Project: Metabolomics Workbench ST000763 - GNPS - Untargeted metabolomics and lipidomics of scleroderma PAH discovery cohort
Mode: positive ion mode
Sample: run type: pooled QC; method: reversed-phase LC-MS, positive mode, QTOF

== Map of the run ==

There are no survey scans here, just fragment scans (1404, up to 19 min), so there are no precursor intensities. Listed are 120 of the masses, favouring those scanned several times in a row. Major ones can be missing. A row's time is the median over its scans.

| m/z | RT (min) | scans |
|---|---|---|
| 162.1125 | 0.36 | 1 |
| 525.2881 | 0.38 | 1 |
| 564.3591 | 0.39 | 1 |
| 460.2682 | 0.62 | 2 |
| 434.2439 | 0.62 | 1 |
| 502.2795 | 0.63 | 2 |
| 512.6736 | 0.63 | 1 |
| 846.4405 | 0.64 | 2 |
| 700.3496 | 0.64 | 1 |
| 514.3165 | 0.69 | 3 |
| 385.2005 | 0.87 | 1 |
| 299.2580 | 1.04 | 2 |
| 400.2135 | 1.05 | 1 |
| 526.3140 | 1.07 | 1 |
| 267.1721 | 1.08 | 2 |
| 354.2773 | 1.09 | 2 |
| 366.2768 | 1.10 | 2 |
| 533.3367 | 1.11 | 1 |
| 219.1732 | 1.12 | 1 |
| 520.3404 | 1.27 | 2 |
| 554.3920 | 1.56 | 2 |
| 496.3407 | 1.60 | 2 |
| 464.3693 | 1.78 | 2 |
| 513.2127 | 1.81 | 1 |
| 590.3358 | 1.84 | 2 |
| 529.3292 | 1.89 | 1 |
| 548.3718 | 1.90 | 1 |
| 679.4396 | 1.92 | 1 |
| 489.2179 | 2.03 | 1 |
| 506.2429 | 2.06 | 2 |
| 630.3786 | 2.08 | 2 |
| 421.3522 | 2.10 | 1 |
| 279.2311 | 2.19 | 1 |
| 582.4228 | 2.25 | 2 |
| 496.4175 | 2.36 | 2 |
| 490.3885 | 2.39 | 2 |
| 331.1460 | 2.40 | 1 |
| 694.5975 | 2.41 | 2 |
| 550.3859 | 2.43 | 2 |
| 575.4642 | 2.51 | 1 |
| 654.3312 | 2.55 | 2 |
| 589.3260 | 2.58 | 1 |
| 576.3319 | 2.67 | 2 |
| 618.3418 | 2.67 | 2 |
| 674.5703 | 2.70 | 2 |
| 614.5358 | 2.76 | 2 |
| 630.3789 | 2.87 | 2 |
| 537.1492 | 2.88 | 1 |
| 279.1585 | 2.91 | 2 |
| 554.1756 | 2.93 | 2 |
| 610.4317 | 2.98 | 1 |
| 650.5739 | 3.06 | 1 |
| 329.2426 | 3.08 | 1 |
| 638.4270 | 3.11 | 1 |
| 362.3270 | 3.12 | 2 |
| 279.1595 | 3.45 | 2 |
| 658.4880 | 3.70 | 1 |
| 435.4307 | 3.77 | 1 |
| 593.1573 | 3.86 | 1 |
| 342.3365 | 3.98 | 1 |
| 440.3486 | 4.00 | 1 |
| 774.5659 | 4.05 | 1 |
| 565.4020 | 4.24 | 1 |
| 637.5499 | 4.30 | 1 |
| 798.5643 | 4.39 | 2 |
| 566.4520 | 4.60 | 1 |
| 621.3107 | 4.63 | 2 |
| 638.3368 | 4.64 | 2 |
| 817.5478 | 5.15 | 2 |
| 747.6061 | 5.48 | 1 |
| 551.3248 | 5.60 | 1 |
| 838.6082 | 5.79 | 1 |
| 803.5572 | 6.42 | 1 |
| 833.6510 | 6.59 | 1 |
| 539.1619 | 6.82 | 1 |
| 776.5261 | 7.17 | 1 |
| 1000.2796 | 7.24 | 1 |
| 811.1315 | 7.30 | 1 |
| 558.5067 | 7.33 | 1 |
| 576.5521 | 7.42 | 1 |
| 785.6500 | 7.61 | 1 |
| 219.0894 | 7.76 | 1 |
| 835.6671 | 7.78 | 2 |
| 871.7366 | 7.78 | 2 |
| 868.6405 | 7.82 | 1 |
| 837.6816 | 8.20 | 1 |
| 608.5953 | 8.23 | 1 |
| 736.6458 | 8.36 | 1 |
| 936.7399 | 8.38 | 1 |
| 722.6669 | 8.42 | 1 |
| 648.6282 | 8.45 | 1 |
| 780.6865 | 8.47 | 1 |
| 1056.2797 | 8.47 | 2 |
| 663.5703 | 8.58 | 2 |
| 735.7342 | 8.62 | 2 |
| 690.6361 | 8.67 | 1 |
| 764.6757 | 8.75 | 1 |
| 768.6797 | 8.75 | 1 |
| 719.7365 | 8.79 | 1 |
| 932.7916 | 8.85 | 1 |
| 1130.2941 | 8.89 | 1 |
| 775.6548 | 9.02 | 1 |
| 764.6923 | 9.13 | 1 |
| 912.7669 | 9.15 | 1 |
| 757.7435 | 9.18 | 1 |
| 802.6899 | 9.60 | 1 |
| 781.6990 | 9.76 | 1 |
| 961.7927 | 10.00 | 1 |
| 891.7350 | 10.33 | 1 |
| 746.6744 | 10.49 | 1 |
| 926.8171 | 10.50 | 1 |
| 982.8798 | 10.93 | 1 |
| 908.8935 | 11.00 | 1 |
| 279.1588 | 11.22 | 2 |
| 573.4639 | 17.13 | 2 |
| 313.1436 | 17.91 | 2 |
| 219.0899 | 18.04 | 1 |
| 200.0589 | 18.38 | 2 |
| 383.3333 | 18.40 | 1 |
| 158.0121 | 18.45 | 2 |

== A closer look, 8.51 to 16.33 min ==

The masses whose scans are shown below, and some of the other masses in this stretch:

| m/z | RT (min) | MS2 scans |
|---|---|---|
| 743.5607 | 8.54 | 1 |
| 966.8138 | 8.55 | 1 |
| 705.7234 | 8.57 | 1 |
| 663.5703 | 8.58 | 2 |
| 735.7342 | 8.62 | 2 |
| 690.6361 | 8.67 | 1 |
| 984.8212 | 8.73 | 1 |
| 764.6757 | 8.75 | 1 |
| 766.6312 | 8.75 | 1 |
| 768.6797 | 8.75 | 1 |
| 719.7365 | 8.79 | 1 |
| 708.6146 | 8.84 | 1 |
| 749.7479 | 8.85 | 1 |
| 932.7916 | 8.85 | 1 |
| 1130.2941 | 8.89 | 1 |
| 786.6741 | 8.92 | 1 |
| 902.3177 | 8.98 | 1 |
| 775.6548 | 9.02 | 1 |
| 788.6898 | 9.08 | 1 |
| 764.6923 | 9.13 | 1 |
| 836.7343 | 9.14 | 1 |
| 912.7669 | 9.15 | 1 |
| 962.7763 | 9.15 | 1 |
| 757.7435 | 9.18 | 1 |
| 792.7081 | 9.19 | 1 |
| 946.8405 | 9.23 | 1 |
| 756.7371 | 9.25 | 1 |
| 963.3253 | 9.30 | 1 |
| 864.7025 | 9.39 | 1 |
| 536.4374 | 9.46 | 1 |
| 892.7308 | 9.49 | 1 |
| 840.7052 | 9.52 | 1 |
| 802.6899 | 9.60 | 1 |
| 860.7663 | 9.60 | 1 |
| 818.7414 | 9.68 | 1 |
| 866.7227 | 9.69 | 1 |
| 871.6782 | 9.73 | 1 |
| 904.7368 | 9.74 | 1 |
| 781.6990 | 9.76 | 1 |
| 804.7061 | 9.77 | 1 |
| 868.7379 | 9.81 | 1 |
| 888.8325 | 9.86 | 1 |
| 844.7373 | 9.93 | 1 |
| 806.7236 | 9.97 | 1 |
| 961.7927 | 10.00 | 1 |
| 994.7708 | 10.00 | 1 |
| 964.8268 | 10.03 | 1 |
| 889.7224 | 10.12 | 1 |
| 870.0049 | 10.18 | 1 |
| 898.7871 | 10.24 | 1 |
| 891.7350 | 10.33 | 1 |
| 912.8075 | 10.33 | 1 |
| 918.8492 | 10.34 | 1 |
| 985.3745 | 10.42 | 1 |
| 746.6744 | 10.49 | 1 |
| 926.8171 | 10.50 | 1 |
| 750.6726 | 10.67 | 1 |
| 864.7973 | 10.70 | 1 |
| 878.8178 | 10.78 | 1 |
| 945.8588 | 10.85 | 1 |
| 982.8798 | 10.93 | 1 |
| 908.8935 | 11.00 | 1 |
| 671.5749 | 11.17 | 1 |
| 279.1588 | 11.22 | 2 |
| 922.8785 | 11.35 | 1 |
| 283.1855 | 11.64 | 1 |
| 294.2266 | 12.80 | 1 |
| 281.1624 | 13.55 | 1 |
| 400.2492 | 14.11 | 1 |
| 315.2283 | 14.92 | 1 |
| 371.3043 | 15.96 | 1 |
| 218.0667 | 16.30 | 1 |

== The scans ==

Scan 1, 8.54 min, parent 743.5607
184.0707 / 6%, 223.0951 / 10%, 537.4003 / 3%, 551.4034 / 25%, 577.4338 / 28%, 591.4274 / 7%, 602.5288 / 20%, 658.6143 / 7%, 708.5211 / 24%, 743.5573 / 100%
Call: Tentative composition C47H76NaO5+. This ion alone may not settle the call.

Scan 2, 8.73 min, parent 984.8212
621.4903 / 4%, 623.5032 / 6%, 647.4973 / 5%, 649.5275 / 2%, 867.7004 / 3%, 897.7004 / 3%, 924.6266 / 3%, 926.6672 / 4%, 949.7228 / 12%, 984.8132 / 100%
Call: Tentative composition C57H112N2O8P+. The selected precursor is its M+1 isotope peak.

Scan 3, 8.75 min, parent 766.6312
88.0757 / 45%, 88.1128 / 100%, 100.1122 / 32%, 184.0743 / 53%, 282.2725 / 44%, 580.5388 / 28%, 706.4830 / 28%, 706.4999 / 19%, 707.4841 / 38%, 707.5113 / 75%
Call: Small ions: 100.1122 C6H14N+, 88.1128 C5H14N+, 88.0757 C4H10NO+.

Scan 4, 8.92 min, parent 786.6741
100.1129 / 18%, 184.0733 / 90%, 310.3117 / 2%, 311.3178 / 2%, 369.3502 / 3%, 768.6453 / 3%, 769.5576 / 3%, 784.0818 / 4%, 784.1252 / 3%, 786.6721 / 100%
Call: Tentative composition C46H93NO6P+. This ion alone may not settle the call.
Peaks:
- m/z 100.1129 C6H14N+
- m/z 184.0733 C5H15NO4P+
- m/z 786.6721 precursor

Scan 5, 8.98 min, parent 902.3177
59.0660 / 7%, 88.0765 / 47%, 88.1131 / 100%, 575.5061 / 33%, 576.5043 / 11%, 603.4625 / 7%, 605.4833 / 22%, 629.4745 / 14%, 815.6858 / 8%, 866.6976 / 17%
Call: Small ions: 88.1131 C5H14N+, 88.0765 C4H10NO+.

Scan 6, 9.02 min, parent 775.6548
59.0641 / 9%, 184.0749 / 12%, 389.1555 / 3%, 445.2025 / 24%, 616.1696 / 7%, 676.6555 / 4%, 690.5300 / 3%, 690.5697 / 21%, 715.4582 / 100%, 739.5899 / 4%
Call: Tentative composition C47H87N2O6+. This ion alone may not settle the call.

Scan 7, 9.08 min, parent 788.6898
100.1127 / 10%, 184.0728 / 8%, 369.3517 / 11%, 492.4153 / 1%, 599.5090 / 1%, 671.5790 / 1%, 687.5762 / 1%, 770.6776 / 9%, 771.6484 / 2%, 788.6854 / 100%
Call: Precursor loses H2O to 770.6776. Small ions: 100.1127 C6H14N+.

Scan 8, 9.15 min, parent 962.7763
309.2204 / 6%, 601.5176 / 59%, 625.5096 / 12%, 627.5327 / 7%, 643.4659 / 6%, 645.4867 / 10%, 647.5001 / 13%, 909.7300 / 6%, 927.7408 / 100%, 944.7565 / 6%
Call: Tentative composition C59H105NNaO7+. This ion alone may not settle the call.
Peaks:
- m/z 625.5096 C40H67NO4+•
- m/z 645.4867 C41H66NaO4+
- m/z 647.5001 C41H68NaO4+

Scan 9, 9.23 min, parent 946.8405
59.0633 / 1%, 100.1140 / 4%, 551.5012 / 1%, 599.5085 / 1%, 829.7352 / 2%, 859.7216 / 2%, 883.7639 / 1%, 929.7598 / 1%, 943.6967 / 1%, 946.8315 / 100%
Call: Unknown.

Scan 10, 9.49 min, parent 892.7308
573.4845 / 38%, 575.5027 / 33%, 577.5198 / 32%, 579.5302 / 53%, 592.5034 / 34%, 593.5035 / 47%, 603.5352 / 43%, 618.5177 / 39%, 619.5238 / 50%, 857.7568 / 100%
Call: The ion is C57H96NO6+. The selected precursor is its M+2 isotope peak.

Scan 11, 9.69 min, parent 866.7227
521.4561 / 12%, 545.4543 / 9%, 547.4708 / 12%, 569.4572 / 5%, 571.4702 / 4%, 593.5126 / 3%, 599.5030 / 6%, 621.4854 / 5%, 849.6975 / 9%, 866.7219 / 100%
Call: Lipid: TG 52:7 (C55H92O6, [M+NH4]+).
Peaks:
- m/z 521.4561 C33H61O4+
- m/z 545.4543 C35H61O4+
- m/z 547.4708 C35H63O4+
- m/z 569.4572 C37H61O4+
- m/z 571.4702 C37H63O4+
- m/z 593.5126 C37H69O5+
- m/z 599.5030 C39H67O4+
- m/z 621.4854 C41H65O4+
- m/z 849.6975 C55H93O6+ (NH3 lost)
- m/z 866.7219 precursor

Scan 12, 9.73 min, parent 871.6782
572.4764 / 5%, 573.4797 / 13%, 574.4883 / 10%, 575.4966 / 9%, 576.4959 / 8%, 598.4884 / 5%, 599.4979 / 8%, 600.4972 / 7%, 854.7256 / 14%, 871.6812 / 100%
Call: Comes out with scan 11, and together they fit one molecule, C55H92O6, as [M+NH4]+ there and [M+Na]+ here. The ion is then C55H92NaO6+.

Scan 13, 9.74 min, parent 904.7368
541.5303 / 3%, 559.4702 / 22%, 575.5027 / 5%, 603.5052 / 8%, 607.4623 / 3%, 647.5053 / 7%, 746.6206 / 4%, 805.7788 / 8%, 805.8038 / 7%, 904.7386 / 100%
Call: Lipid: TG 55:9 (C58H94O6, [M+NH4]+). Sum composition; the individual chains are not resolved.
Peaks:
- m/z 559.4702 C36H63O4+
- m/z 575.5027 C37H67O4+
- m/z 607.4623 C39H61NO4+•
- m/z 647.5053 C43H67O4+
- m/z 746.6206 C50H82O4+•
- m/z 904.7386 precursor

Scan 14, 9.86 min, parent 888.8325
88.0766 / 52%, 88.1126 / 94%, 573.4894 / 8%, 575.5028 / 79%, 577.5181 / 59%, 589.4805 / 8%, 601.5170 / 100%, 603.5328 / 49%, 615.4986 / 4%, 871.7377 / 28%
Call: Small ions: 88.1126 C5H14N+, 88.0766 C4H10NO+.

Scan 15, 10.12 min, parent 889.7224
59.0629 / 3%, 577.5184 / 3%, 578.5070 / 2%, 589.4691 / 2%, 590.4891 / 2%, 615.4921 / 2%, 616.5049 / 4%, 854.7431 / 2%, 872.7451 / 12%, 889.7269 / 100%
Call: Tentative composition C56H98NaO6+. This ion alone may not settle the call.

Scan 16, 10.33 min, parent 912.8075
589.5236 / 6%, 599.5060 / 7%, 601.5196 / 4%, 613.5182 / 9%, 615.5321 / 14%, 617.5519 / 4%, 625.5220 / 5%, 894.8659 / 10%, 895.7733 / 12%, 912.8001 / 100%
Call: Ion C58H106NO6+, likely [M+NH4]+ of C58H102O6; structure open. Class: Glycerolipids.
Peaks:
- m/z 599.5060 C39H67O4+
- m/z 601.5196 C39H69O4+
- m/z 613.5182 C40H69O4+
- m/z 615.5321 C40H71O4+
- m/z 617.5519 C40H73O4+
- m/z 625.5220 C41H69O4+
- m/z 895.7733 C58H103O6+ (NH3 lost)
- m/z 912.8001 precursor

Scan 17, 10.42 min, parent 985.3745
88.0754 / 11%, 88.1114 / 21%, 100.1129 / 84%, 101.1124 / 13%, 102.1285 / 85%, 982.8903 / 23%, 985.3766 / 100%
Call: Small ions: 102.1285 C6H16N+, 100.1129 C6H14N+, 88.1114 C5H14N+, 88.0754 C4H10NO+.

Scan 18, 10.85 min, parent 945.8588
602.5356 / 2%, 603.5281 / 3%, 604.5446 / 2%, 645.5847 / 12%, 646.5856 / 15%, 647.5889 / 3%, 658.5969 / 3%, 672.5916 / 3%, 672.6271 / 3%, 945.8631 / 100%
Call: The ion is C59H113N2O6+. This ion alone may not settle the call.
Peaks:
- m/z 602.5356 C35H72NO6+
- m/z 604.5446 C39H72O4+•
- m/z 645.5847 C42H77O4+
- m/z 658.5969 C39H80NO6+
- m/z 672.5916 C43H78NO4+
- m/z 945.8631 precursor

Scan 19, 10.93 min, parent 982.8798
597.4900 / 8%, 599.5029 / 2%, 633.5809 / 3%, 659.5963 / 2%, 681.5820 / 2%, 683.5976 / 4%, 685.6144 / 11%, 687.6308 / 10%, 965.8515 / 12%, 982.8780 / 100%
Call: Level 3: TG 60:5 | C63H112O6 | [M+NH4]+.
Peaks:
- m/z 597.4900 C39H65O4+
- m/z 599.5029 C39H67O4+
- m/z 633.5809 C41H77O4+
- m/z 659.5963 C43H79O4+
- m/z 681.5820 C45H77O4+
- m/z 683.5976 C45H79O4+
- m/z 685.6144 C45H81O4+
- m/z 687.6308 C45H83O4+
- m/z 965.8515 C63H113O6+ (NH3 lost)
- m/z 982.8780 precursor

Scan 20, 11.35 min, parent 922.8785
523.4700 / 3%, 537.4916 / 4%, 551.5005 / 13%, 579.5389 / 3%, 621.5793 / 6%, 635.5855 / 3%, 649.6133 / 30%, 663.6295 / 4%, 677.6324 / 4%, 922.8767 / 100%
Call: triacylglycerol; TG 55:0; C58H112O6; [M+NH4]+.
Peaks:
- m/z 523.4700 C33H63O4+
- m/z 621.5793 C40H77O4+
- m/z 649.6133 C42H81O4+
- m/z 663.6295 C43H83O4+
- m/z 922.8767 precursor

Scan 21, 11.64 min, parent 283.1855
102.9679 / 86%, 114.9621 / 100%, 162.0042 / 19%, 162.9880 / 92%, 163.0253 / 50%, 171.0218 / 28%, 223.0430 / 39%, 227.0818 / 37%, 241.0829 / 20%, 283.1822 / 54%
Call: Unknown.

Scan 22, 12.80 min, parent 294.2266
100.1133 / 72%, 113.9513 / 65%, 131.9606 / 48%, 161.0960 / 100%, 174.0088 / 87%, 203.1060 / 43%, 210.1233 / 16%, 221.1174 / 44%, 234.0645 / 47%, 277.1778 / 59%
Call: No annotation.

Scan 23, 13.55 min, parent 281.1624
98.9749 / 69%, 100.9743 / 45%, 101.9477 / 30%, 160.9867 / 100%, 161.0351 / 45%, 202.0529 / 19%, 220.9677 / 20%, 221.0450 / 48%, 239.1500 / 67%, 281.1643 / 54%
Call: No confident match or formula.

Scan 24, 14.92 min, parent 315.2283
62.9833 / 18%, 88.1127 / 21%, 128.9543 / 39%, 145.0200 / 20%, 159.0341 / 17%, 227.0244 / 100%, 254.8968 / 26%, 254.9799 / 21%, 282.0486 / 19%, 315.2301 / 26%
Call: Small ions: 88.1127 C5H14N+.

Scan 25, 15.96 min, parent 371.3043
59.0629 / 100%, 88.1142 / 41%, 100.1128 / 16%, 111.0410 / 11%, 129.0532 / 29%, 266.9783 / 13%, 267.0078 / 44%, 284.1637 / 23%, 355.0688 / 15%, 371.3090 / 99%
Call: Small ions: 100.1128 C6H14N+.

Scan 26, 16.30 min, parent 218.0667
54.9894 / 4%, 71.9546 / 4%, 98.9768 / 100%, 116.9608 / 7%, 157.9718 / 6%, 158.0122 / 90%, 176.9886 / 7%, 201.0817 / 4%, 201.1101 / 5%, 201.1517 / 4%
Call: Likely calcium adduct ion: CaC5H17NO4Na+.

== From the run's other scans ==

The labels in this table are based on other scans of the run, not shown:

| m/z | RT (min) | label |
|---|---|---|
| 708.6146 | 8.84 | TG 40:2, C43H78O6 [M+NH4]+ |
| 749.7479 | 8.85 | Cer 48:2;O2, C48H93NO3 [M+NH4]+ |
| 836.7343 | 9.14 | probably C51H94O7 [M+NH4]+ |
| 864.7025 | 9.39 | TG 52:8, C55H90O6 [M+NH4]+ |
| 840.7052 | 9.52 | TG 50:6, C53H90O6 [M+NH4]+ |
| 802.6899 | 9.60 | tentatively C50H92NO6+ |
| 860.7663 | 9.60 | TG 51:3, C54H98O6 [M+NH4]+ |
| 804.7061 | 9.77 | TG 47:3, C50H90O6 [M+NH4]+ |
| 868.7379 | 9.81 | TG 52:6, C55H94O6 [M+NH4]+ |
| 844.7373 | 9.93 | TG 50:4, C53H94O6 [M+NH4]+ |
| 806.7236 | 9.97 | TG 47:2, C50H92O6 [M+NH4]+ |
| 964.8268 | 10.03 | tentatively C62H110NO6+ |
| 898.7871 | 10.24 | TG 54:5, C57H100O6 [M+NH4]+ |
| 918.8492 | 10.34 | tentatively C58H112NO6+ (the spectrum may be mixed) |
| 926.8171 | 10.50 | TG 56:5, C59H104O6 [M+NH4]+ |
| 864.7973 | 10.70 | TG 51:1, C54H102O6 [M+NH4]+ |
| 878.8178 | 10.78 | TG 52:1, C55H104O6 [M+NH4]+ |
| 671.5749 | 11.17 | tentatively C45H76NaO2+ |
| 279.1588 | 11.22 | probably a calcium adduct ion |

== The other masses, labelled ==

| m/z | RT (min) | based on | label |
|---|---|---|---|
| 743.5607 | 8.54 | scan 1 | tentatively C47H76NaO5+ |
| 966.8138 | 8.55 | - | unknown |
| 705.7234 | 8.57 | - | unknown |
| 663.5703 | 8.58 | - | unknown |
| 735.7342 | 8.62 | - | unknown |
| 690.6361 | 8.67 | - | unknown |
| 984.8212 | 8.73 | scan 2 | perhaps an isotope peak of C57H112N2O8P+ |
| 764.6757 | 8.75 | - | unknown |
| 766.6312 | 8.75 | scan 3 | unknown |
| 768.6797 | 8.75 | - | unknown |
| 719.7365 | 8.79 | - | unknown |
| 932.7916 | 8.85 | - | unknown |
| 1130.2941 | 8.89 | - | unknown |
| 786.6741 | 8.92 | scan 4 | tentatively C46H93NO6P+ |
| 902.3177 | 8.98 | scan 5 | unknown |
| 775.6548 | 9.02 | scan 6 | tentatively C47H87N2O6+ |
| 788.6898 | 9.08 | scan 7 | unknown |
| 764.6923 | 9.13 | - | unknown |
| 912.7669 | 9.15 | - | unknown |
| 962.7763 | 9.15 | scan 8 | tentatively C59H105NNaO7+ |
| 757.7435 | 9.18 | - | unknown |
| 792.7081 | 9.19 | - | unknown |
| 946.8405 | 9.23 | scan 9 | unknown |
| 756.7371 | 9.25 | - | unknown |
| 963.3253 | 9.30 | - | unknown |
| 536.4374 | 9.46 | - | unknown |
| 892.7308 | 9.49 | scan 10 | perhaps an isotope peak of C57H96NO6+ |
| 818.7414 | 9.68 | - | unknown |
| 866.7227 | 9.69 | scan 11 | TG 52:7, C55H92O6 [M+NH4]+ |
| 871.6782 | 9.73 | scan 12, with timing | probably [M+Na]+ of the molecule that gives 866.7227 (TG 52:7) |
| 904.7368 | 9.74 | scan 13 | TG 55:9, C58H94O6 [M+NH4]+ |
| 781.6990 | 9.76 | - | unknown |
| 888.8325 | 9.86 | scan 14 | unknown |
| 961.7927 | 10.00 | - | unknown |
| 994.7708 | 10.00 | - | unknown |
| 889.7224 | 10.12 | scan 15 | tentatively C56H98NaO6+ |
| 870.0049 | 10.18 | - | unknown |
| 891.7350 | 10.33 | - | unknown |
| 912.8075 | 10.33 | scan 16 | probably C58H102O6 [M+NH4]+ |
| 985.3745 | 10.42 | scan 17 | unknown |
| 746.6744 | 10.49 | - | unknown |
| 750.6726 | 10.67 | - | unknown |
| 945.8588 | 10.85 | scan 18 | probably C59H113N2O6+ |
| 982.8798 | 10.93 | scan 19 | TG 60:5, C63H112O6 [M+NH4]+ |
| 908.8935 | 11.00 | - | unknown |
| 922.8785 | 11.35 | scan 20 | TG 55:0, C58H112O6 [M+NH4]+ |
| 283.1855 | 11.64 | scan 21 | unknown |
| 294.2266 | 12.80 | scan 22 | unknown |
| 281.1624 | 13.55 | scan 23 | unknown |
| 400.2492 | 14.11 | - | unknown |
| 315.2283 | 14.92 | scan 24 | unknown |
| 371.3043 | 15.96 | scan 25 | unknown |
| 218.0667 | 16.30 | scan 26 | probably a calcium adduct ion |

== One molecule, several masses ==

- At 9.69 min, 2 masses probably come from one molecule, TG 52:7 (C55H92O6): 866.7227 [M+NH4]+ and 871.6782 [M+Na]+.